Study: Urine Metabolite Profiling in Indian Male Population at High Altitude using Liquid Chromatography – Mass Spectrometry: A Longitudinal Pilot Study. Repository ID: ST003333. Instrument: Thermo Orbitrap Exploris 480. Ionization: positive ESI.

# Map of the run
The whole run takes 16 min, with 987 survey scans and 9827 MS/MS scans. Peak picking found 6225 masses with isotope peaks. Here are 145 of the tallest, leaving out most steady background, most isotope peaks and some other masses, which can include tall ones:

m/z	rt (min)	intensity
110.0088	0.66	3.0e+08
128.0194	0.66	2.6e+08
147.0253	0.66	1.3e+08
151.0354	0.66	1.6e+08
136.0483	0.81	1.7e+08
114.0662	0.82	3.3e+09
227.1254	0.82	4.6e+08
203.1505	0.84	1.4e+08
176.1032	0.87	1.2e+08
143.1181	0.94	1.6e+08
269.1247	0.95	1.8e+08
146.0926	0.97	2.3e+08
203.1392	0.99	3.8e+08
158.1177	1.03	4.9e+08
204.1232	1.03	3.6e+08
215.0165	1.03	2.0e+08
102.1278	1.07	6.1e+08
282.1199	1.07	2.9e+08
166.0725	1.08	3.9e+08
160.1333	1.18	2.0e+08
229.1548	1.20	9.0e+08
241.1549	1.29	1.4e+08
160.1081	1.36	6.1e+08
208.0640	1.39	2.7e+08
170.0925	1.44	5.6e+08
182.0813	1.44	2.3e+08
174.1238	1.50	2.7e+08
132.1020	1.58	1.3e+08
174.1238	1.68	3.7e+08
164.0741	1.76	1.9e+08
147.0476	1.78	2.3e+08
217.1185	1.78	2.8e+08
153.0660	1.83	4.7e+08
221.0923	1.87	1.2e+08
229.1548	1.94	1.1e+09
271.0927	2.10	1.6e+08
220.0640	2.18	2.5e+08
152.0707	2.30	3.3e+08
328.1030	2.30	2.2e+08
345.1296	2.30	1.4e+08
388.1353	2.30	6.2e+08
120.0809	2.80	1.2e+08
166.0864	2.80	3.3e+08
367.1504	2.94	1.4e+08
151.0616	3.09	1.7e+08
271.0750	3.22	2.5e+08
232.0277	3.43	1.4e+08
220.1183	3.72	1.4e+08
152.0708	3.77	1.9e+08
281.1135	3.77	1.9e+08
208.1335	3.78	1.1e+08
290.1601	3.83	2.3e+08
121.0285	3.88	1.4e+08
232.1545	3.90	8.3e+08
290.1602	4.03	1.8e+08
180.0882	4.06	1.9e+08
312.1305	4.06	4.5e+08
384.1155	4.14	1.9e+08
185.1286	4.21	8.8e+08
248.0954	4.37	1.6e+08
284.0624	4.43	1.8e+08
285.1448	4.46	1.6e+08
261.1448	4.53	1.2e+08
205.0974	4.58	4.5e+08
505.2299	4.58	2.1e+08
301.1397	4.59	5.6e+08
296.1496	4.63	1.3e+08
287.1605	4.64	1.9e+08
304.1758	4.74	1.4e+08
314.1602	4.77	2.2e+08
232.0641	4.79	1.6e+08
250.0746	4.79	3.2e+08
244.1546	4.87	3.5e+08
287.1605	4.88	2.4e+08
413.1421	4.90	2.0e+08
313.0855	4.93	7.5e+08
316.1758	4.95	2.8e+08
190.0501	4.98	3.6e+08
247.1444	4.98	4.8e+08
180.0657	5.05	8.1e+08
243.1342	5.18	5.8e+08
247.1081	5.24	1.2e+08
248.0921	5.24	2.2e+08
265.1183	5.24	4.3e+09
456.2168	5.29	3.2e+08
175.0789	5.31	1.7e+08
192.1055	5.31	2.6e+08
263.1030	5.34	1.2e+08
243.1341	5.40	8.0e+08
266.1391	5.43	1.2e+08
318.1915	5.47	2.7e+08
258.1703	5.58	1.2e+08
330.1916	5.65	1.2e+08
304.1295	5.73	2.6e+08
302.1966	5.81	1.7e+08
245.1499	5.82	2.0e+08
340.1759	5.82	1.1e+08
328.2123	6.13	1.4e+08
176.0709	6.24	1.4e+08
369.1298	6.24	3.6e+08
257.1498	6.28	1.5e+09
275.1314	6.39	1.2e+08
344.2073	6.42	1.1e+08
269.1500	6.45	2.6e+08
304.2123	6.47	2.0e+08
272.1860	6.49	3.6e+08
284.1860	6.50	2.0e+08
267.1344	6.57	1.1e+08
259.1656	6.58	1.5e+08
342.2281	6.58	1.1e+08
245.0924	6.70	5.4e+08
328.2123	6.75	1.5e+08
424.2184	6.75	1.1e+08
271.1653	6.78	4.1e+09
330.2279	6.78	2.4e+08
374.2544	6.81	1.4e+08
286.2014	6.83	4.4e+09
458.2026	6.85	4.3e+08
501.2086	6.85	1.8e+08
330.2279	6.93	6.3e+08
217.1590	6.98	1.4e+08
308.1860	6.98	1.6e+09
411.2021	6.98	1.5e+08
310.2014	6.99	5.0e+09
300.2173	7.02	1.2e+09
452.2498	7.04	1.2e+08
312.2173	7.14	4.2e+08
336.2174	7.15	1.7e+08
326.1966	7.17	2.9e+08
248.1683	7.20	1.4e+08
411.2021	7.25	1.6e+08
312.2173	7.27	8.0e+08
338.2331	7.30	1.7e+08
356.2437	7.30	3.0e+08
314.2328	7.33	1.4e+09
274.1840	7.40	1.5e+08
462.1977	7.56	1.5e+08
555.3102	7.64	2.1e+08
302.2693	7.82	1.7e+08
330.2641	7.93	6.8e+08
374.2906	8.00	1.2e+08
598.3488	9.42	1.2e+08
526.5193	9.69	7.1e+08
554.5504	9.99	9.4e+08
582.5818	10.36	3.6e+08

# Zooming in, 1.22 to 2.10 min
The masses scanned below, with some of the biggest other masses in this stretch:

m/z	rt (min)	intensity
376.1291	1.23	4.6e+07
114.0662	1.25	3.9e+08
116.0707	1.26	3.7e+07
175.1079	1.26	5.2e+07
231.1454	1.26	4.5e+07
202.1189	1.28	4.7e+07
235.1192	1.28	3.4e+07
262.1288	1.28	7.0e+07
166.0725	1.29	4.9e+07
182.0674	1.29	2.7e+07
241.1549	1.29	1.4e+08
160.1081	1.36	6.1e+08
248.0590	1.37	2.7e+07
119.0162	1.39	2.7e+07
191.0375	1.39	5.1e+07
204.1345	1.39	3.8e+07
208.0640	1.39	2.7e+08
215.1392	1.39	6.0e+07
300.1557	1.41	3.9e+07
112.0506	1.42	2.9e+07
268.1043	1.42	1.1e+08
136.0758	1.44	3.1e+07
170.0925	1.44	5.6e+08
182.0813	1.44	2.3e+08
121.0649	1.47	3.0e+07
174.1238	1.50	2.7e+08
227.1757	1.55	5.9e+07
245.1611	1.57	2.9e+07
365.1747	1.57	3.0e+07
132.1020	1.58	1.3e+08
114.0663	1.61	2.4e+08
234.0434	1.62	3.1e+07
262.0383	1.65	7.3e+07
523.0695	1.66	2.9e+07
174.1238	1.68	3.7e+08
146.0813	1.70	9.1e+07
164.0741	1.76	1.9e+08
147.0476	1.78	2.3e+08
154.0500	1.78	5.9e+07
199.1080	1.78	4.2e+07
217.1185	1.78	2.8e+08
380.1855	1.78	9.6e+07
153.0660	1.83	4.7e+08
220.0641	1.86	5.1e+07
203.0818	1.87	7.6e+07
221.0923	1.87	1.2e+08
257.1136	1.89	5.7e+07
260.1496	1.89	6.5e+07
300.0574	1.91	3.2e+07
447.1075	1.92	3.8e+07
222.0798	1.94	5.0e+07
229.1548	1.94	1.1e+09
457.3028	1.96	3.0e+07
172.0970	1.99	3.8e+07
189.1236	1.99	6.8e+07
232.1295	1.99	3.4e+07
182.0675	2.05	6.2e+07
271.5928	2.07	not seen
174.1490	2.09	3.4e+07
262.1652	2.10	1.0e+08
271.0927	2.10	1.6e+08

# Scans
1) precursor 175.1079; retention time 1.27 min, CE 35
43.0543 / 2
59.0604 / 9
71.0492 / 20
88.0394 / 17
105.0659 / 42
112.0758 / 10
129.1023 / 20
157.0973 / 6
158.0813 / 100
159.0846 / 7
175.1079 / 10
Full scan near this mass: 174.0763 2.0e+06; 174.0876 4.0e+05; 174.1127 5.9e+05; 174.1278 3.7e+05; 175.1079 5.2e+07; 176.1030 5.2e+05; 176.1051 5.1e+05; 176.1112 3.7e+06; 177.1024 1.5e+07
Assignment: Ion C7H15N2O3+, likely [M+H]+ of C7H14N2O3; structure open. (p = 0.98). Likely class: Carboxylic acids and derivatives.
Ranked candidates for C7H14N2O3 [M+H]+: 2-amino-3-(butanoylamino)propanoic acid, CCCC(=O)NCC(N)C(=O)O, p=0.21 | CCCC(=O)NC(CN)C(=O)O (in silico), p=0.07 | none of these, p=0.72
Peaks: 175.1079 = precursor | 158.0813 = C7H12NO3+ | 157.0973 = C7H13N2O2+ | 129.1023 = C6H13N2O+ | 112.0758 = C6H10NO+ | 105.0659 = C3H9N2O2+ | 88.0394 = C3H6NO2+ | 71.0492 = C4H7O+ | 59.0604 = C2H7N2+

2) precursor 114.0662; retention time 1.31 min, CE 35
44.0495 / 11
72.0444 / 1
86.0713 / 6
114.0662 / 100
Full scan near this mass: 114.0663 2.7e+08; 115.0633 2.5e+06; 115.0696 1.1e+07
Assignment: Ion C4H8N3O+, likely [M+H]+ of C4H7N3O; structure open. (p = 0.81).
Ranked candidates for C4H7N3O [M+H]+: Creatinine, CN1CC(=O)NC1=N, p=0.35 | none of these, p=0.65
Peaks: 114.0662 = precursor | 86.0713 = C3H8N3+ | 72.0444 = C3H6NO+ | 44.0495 = C2H6N+

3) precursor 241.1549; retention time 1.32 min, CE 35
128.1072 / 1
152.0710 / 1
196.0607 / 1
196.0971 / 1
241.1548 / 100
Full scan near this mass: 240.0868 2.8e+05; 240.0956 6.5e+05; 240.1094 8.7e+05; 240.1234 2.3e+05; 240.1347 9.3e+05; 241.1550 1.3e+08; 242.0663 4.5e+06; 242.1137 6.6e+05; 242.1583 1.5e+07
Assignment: Ion formula C12H21N2O3+; adduct and structure open. This scan alone may not settle the call. (p = 0.95).
Peaks: 241.1548 = precursor | 196.0971 = C10H14NO3+ | 152.0710 = C8H10NO2+ | 128.1072 = C7H14NO+

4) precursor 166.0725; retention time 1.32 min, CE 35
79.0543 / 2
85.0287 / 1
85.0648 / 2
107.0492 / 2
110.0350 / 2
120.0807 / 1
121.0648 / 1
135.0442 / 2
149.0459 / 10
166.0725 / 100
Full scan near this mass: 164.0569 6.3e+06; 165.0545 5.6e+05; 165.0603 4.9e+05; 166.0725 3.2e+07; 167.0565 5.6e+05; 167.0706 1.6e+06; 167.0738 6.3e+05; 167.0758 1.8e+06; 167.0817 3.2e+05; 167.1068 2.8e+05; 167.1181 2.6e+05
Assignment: [M+H]+ of C6H7N5O; a weak lead is 1-Methylguanine, Cn1c(N)nc2nc[nH]c2c1=O or something close to it. (p = 0.54).
Ranked candidates for C6H7N5O [M+H]+: 1-Methylguanine, Cn1c(N)nc2nc[nH]c2c1=O, p=0.38 | Cn1c(=O)[nH]c2[nH]cnc2c1=N, p=0.03 | none of these, p=0.59
Peaks: 166.0725 = precursor | 149.0459 = C6H5N4O+ | 110.0350 = C4H4N3O+

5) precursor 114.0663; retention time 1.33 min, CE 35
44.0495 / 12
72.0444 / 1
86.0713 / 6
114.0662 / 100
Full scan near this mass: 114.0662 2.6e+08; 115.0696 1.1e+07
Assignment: Ion C4H8N3O+, likely [M+H]+ of C4H7N3O; structure open. (p = 0.81).
Ranked candidates for C4H7N3O [M+H]+: Creatinine, CN1CC(=O)NC1=N, p=0.36 | none of these, p=0.64
Peaks: 114.0662 = precursor | 86.0713 = C3H8N3+ | 72.0444 = C3H6NO+ | 44.0495 = C2H6N+

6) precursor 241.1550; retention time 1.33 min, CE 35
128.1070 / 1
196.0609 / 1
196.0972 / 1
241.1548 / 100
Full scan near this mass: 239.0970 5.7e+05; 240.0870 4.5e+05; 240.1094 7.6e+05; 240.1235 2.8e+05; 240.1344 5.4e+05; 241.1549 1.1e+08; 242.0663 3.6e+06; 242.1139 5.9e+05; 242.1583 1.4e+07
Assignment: Ion formula C12H21N2O3+; adduct and structure open. This scan alone may not settle the call. (p = 0.95).
Peaks: 241.1548 = precursor | 196.0972 = C10H14NO3+ | 128.1070 = C7H14NO+

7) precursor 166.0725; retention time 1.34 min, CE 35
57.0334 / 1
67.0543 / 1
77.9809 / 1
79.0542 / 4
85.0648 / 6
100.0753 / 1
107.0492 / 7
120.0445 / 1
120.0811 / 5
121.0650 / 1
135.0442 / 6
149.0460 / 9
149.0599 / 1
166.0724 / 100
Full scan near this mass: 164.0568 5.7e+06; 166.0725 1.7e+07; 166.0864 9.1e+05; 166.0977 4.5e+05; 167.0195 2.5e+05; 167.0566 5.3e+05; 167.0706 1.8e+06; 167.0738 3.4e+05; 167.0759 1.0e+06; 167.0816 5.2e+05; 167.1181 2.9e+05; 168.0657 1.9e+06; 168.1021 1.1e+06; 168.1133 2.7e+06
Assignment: [M+H]+ of C6H7N5O; a weak lead is 1-Methylguanine, Cn1c(N)nc2nc[nH]c2c1=O or something close to it.

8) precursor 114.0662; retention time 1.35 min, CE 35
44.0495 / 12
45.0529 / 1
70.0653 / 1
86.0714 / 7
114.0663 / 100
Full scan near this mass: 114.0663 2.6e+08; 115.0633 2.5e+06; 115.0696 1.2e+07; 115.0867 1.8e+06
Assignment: Ion C4H8N3O+, likely [M+H]+ of C4H7N3O; structure open. (p = 0.87).
Ranked candidates for C4H7N3O [M+H]+: Creatinine, Cn1cc(O)nc1N, p=0.14 | none of these, p=0.86
Peaks: 114.0663 = precursor | 86.0714 = C3H8N3+ | 44.0495 = C2H6N+

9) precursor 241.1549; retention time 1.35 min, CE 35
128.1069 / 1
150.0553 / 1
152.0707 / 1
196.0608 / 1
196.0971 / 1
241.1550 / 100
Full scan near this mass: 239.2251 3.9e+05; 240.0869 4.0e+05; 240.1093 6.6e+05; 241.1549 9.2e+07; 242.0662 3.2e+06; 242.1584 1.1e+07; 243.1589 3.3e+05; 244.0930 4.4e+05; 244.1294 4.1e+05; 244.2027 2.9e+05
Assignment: Tentative composition C12H21N2O3+. (p = 0.81).
Peaks: 241.1550 = precursor | 196.0971 = C10H14NO3+ | 152.0707 = C8H10NO2+ | 128.1069 = C7H14NO+

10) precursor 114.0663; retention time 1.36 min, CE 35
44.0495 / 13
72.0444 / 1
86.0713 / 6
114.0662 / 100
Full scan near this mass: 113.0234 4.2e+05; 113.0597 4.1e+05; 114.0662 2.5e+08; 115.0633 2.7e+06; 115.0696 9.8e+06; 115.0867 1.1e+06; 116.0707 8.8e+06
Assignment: Ion C4H8N3O+, likely [M+H]+ of C4H7N3O; structure open. (p = 0.82).
Ranked candidates for C4H7N3O [M+H]+: Creatinine, CN1CC(=O)NC1=N, p=0.36 | none of these, p=0.64
Peaks: 114.0662 = precursor | 86.0713 = C3H8N3+ | 72.0444 = C3H6NO+ | 44.0495 = C2H6N+

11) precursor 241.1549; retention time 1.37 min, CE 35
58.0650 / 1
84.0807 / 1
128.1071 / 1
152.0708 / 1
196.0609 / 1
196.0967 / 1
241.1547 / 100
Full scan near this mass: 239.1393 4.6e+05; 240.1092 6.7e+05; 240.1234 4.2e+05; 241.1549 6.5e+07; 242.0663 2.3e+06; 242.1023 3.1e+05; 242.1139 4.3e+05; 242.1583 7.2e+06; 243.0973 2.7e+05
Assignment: Ion formula C12H21N2O3+; adduct and structure open. (p = 0.90).
Peaks: 241.1547 = precursor | 196.0967 = C10H14NO3+ | 152.0708 = C8H10NO2+ | 128.1071 = C7H14NO+ | 84.0807 = C5H10N+ | 58.0650 = C3H8N+

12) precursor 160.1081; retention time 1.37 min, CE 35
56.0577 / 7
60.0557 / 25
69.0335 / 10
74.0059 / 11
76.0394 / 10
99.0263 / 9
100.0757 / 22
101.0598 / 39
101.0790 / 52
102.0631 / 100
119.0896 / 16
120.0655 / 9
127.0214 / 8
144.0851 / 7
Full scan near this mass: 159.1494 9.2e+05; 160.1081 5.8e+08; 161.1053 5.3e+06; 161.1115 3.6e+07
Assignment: Tentative composition C6H14N3O2+. Some main peaks are unassigned, so the spectrum may be mixed.

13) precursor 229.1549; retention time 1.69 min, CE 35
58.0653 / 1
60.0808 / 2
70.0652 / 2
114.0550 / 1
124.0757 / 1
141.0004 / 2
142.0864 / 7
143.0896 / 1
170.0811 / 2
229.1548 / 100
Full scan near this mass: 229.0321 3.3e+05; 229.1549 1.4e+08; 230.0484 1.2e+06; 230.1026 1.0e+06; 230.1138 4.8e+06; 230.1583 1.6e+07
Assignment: [M]+ of C11H21N2O3, probably Tmap, CC(C(=O)N1CCCC1C(=O)[O-])[N+](C)(C)C. (p = 0.70). Likely class: Carboxylic acids and derivatives.
Ranked candidates for C11H20N2O3 [M]+: Tmap, CC(C(=O)N1CCCC1C(=O)[O-])[N+](C)(C)C, p=0.70 | none of these, p=0.30
Peaks: 229.1548 = precursor | 170.0811 = C8H12NO3+ | 142.0864 = C7H12NO2+ | 124.0757 = C7H10NO+ | 114.0550 = C5H8NO2+ | 70.0652 = C4H8N+ pyrrolinium (proline/pyrrolidine immonium) | 60.0808 = C3H10N+ protonated trimethylamine | 58.0653 = C3H8N+

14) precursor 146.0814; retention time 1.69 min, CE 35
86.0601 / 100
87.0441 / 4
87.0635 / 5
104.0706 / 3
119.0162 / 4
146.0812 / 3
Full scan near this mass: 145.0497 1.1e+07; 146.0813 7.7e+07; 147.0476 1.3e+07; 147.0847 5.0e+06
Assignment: [M+H]+ of C6H11NO3, probably 4-acetamidobutanoate, CC(=O)NCCCC(=O)O. (p = 0.76).
Ranked candidates for C6H11NO3 [M+H]+: 4-acetamidobutanoate, CC(=O)NCCCC(=O)O, p=0.76 | none of these, p=0.24
Peaks: 146.0812 = precursor | 86.0601 = C4H8NO+ from *CCNC(C)=O

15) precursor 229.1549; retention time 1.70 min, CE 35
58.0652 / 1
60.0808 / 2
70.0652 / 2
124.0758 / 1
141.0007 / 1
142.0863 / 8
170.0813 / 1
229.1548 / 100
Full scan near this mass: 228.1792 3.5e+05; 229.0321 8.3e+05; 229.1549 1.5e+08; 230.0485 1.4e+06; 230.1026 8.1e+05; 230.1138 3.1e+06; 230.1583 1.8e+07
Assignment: [M]+ of C11H21N2O3, probably Tmap, CC(C(=O)N1CCCC1C(=O)[O-])[N+](C)(C)C. (p = 0.70).
Ranked candidates for C11H20N2O3 [M]+: Tmap, CC(C(=O)N1CCCC1C(=O)[O-])[N+](C)(C)C, p=0.70 | none of these, p=0.30
Peaks: 229.1548 = precursor | 170.0813 = C8H12NO3+ | 142.0863 = C7H12NO2+ | 124.0758 = C7H10NO+ | 70.0652 = C4H8N+ pyrrolinium (proline/pyrrolidine immonium) | 60.0808 = C3H10N+ protonated trimethylamine | 58.0652 = C3H8N+

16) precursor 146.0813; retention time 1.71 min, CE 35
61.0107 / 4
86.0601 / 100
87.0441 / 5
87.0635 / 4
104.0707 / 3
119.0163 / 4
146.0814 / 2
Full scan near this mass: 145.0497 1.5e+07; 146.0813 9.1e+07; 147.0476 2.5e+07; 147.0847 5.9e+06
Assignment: [M+H]+ of C6H11NO3, probably 4-acetamidobutanoate, CC(=O)NCCCC(=O)O. (p = 0.75).
Ranked candidates for C6H11NO3 [M+H]+: 4-acetamidobutanoate, CC(=O)NCCCC(=O)O, p=0.75 | none of these, p=0.25
Peaks: 146.0814 = precursor | 87.0441 = C4H7O2+ from *CCCC(=O)O | 86.0601 = C4H8NO+ from *CCNC(C)=O

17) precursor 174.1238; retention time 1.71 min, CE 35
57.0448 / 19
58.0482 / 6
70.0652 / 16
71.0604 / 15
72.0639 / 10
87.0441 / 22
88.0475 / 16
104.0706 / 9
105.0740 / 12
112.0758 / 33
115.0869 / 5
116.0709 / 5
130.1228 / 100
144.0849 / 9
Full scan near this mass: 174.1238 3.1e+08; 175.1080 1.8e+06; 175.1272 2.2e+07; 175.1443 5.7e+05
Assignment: Ion C7H16N3O2+, likely [M+H]+ of C7H15N3O2; structure open.

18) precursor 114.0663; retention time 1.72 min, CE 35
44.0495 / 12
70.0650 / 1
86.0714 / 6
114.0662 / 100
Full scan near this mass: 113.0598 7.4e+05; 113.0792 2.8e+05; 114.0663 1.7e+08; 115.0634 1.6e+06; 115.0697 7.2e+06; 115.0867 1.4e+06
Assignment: Ion C4H8N3O+, likely [M+H]+ of C4H7N3O; structure open. (p = 0.80).
Ranked candidates for C4H7N3O [M+H]+: Creatinine, CN1CC(=O)NC1=N, p=0.34 | none of these, p=0.66
Peaks: 114.0662 = precursor | 86.0714 = C3H8N3+ | 44.0495 = C2H6N+

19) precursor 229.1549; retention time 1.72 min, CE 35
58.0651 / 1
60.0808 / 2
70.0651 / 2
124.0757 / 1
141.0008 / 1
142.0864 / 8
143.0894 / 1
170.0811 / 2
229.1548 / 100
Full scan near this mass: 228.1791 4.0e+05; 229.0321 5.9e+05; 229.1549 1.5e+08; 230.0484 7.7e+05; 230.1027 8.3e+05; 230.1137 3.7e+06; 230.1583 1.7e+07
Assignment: [M]+ of C11H21N2O3, probably Tmap, CC(C(=O)N1CCCC1C(=O)[O-])[N+](C)(C)C. (p = 0.70). Likely class: Carboxylic acids and derivatives.
Ranked candidates for C11H20N2O3 [M]+: Tmap, CC(C(=O)N1CCCC1C(=O)[O-])[N+](C)(C)C, p=0.70 | none of these, p=0.30
Peaks: 229.1548 = precursor | 170.0811 = C8H12NO3+ | 142.0864 = C7H12NO2+ | 124.0757 = C7H10NO+ | 70.0651 = C4H8N+ pyrrolinium (proline/pyrrolidine immonium) | 60.0808 = C3H10N+ protonated trimethylamine | 58.0651 = C3H8N+

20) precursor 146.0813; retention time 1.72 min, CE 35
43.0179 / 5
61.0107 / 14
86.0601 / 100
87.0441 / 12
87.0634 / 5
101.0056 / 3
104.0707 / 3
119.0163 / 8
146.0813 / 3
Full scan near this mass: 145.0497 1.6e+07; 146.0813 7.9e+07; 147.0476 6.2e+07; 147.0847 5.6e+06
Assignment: [M+H]+ of C6H11NO3, probably 4-acetamidobutanoate, CC(=O)NCCCC(=O)O. (p = 0.74).
Ranked candidates for C6H11NO3 [M+H]+: 4-acetamidobutanoate, CC(=O)NCCCC(=O)O, p=0.74 | none of these, p=0.26
Peaks: 146.0813 = precursor | 87.0441 = C4H7O2+ from *CCCC(=O)O | 86.0601 = C4H8NO+ from *CCNC(C)=O | 43.0179 = C2H3O+

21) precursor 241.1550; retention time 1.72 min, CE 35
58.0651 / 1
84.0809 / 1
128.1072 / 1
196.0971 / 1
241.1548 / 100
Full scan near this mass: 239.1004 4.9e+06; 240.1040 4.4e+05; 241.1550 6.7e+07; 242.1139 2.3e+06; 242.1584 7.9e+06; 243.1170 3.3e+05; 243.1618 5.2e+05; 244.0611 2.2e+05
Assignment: Ion C12H21N2O3+, likely [M+H]+ of C12H20N2O3; structure open. (p = 0.82).
Peaks: 241.1548 = precursor | 196.0971 = C10H14NO3+ | 128.1072 = C7H14NO+ | 84.0809 = C5H10N+ | 58.0651 = C3H8N+

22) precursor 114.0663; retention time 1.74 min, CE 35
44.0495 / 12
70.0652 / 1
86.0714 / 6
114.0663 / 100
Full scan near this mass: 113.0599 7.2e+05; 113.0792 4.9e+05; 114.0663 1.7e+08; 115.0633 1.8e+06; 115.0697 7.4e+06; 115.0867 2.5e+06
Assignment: Ion C4H8N3O+, likely [M+H]+ of C4H7N3O; structure open. (p = 0.82).
Ranked candidates for C4H7N3O [M+H]+: Creatinine, CN1CC(=O)NC1=N, p=0.36 | none of these, p=0.64
Peaks: 114.0663 = precursor | 86.0714 = C3H8N3+ | 44.0495 = C2H6N+

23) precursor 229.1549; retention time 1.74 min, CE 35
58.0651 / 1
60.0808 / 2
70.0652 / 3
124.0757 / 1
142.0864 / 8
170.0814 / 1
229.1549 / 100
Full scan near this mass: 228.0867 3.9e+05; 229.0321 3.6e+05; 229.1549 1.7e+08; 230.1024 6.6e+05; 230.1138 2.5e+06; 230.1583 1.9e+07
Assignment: [M]+ of C11H21N2O3, probably Tmap, CC(C(=O)N1CCCC1C(=O)[O-])[N+](C)(C)C. (p = 0.71). Likely class: Carboxylic acids and derivatives.
Ranked candidates for C11H20N2O3 [M]+: Tmap, CC(C(=O)N1CCCC1C(=O)[O-])[N+](C)(C)C, p=0.71 | none of these, p=0.29
Peaks: 229.1549 = precursor | 170.0814 = C8H12NO3+ | 142.0864 = C7H12NO2+ | 124.0757 = C7H10NO+ | 70.0652 = C4H8N+ pyrrolinium (proline/pyrrolidine immonium) | 60.0808 = C3H10N+ protonated trimethylamine | 58.0651 = C3H8N+

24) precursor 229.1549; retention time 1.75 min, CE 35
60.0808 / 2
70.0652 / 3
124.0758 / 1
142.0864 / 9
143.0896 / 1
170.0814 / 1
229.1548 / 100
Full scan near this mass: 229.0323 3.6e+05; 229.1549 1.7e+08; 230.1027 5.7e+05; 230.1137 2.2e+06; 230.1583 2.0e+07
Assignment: [M]+ of C11H21N2O3, probably Tmap, CC(C(=O)N1CCCC1C(=O)[O-])[N+](C)(C)C. (p = 0.70). Likely class: Carboxylic acids and derivatives.
Ranked candidates for C11H20N2O3 [M]+: Tmap, CC(C(=O)N1CCCC1C(=O)[O-])[N+](C)(C)C, p=0.70 | none of these, p=0.30
Peaks: 229.1548 = precursor | 170.0814 = C8H12NO3+ | 142.0864 = C7H12NO2+ | 124.0758 = C7H10NO+ | 70.0652 = C4H8N+ pyrrolinium (proline/pyrrolidine immonium) | 60.0808 = C3H10N+ protonated trimethylamine

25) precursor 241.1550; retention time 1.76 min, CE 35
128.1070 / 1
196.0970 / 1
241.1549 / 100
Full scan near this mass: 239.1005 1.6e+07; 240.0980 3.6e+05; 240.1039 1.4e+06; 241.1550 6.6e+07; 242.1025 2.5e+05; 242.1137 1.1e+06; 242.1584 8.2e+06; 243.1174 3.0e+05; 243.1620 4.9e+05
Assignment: Ion C12H21N2O3+, likely [M+H]+ of C12H20N2O3; structure open. This scan alone may not settle the call. (p = 0.76).
Peaks: 241.1549 = precursor | 196.0970 = C10H14NO3+ | 128.1070 = C7H14NO+

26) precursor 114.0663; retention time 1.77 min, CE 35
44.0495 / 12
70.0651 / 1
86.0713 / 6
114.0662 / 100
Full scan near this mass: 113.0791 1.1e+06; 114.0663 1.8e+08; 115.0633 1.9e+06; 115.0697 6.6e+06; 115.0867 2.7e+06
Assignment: Ion C4H8N3O+, likely [M+H]+ of C4H7N3O; structure open. (p = 0.82).
Ranked candidates for C4H7N3O [M+H]+: Creatinine, CN1CC(=O)NC1=N, p=0.33 | none of these, p=0.67
Peaks: 114.0662 = precursor | 86.0713 = C3H8N3+ | 44.0495 = C2H6N+

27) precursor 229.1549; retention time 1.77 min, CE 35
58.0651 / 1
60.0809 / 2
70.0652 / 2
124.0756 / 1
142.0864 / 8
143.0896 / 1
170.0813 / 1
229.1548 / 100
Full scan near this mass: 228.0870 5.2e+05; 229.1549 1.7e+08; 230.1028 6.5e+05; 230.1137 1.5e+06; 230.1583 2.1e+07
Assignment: [M]+ of C11H21N2O3, probably Tmap, CC(C(=O)N1CCCC1C(=O)[O-])[N+](C)(C)C. (p = 0.71). Likely class: Carboxylic acids and derivatives.
Ranked candidates for C11H20N2O3 [M]+: Tmap, CC(C(=O)N1CCCC1C(=O)[O-])[N+](C)(C)C, p=0.71 | none of these, p=0.29
Peaks: 229.1548 = precursor | 170.0813 = C8H12NO3+ | 142.0864 = C7H12NO2+ | 124.0756 = C7H10NO+ | 70.0652 = C4H8N+ pyrrolinium (proline/pyrrolidine immonium) | 60.0809 = C3H10N+ protonated trimethylamine | 58.0651 = C3H8N+

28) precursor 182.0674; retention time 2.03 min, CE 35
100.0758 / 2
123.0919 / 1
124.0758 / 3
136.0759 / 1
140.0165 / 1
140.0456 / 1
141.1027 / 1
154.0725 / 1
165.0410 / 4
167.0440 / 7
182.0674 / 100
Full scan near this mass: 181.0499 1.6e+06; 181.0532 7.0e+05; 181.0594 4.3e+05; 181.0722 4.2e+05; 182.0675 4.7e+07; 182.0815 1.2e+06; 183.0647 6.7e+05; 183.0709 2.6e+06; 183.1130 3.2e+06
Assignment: Ion C6H8N5O2+, likely [M+H]+ of C6H7N5O2; structure open. (p = 0.98). Likely class: Imidazopyrimidines.
Ranked candidates for C6H7N5O2 [M+H]+: 2-imino-7-methyl-3H-purine-6,8-diol, Cn1c(=O)[nH]c2[nH]c(N)nc(=O)c21, p=0.09 | 2-amino-6-methoxy-7,9-dihydropurin-8-one, COc1nc(N)nc2[nH]c(=O)[nH]c12, p=0.08 | 2-amino-8-methoxy-1,7-dihydropurin-6-one, COc1nc2nc(N)[nH]c(=O)c2[nH]1, p=0.06 | none of these, p=0.77
Peaks: 182.0674 = precursor | 167.0440 = C5H5N5O2+• | 165.0410 = C6H5N4O2+ | 154.0725 = C5H8N5O+ | 140.0456 = C5H6N3O2+

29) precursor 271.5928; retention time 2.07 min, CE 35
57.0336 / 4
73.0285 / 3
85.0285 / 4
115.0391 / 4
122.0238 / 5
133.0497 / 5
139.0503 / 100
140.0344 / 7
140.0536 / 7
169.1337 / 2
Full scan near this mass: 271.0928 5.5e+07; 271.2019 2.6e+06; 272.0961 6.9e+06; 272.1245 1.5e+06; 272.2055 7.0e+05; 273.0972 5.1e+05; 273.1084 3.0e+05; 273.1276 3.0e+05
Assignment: No formula scored well. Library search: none.

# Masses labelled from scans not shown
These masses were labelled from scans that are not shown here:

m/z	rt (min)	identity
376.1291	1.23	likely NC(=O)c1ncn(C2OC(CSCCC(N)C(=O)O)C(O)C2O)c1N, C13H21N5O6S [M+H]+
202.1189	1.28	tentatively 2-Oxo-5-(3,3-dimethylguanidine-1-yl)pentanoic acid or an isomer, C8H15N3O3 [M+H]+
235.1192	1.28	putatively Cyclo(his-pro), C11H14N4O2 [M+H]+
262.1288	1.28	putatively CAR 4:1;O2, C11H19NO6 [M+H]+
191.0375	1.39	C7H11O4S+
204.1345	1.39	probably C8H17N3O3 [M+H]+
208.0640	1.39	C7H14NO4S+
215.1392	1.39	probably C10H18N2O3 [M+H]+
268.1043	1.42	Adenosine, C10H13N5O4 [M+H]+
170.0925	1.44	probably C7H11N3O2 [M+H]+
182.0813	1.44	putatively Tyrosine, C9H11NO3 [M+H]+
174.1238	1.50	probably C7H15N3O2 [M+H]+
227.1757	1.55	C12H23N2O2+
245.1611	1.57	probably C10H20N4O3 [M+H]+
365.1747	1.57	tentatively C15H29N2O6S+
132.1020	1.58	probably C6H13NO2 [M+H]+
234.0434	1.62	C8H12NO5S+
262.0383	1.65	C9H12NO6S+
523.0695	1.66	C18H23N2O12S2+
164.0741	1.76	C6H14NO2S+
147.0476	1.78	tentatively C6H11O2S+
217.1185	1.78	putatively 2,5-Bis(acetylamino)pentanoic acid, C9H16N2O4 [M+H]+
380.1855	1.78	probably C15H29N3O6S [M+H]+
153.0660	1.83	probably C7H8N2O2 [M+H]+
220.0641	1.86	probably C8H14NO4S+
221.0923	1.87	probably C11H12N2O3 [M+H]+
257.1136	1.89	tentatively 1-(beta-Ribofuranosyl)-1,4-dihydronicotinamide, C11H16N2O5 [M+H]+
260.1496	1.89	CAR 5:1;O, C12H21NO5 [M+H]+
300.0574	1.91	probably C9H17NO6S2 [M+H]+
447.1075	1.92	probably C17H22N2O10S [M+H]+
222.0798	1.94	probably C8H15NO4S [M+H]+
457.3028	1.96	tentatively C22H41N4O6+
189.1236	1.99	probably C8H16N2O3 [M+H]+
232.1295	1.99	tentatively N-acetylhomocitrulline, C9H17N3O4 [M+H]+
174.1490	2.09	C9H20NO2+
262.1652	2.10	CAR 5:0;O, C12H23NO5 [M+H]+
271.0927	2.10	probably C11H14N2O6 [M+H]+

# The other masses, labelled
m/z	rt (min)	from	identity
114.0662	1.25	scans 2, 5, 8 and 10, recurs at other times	probably C4H7N3O [M+H]+ (perhaps background, or a peak's tail)
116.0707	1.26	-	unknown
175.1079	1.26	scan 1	probably C7H14N2O3 [M+H]+
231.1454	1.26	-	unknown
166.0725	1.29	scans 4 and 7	tentatively 1-Methylguanine or an isomer, C6H7N5O [M+H]+
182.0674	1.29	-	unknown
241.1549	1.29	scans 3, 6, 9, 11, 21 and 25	probably C12H20N2O3 [M+H]+
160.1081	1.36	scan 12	tentatively C6H14N3O2+ (the spectrum may be mixed)
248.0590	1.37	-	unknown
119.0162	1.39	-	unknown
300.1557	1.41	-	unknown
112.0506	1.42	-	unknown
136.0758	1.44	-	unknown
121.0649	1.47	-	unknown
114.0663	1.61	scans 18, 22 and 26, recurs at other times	probably C4H7N3O [M+H]+ (perhaps background, or a peak's tail)
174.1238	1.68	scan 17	probably C7H15N3O2 [M+H]+
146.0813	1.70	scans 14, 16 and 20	likely 4-acetamidobutanoate, C6H11NO3 [M+H]+
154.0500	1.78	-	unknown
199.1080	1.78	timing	probably [M+H-H2O]+ of the molecule that gives 217.1185 (putatively 2,5-Bis(acetylamino)pentanoic acid)
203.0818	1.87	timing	probably [M+H-H2O]+ of the molecule that gives 221.0923 (C11H12N2O3)
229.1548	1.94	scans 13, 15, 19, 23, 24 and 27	likely Tmap, C11H21N2O3 [M]+
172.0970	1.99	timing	probably [M+H-NH3]+ of the molecule that gives 189.1236 (C8H16N2O3)
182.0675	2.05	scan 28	probably C6H7N5O2 [M+H]+
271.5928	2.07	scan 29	unknown

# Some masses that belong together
- At 1.78 min, 2 masses probably come from one molecule, putatively 2,5-Bis(acetylamino)pentanoic acid (C9H16N2O4): 217.1185 [M+H]+ and 199.1080 [M+H-H2O]+.
- At 1.87 min, 2 masses probably come from one molecule, C11H12N2O3: 221.0923 [M+H]+ and 203.0818 [M+H-H2O]+.
- At 1.99 min, 2 masses probably come from one molecule, C8H16N2O3: 189.1236 [M+H]+ and 172.0970 [M+H-NH3]+.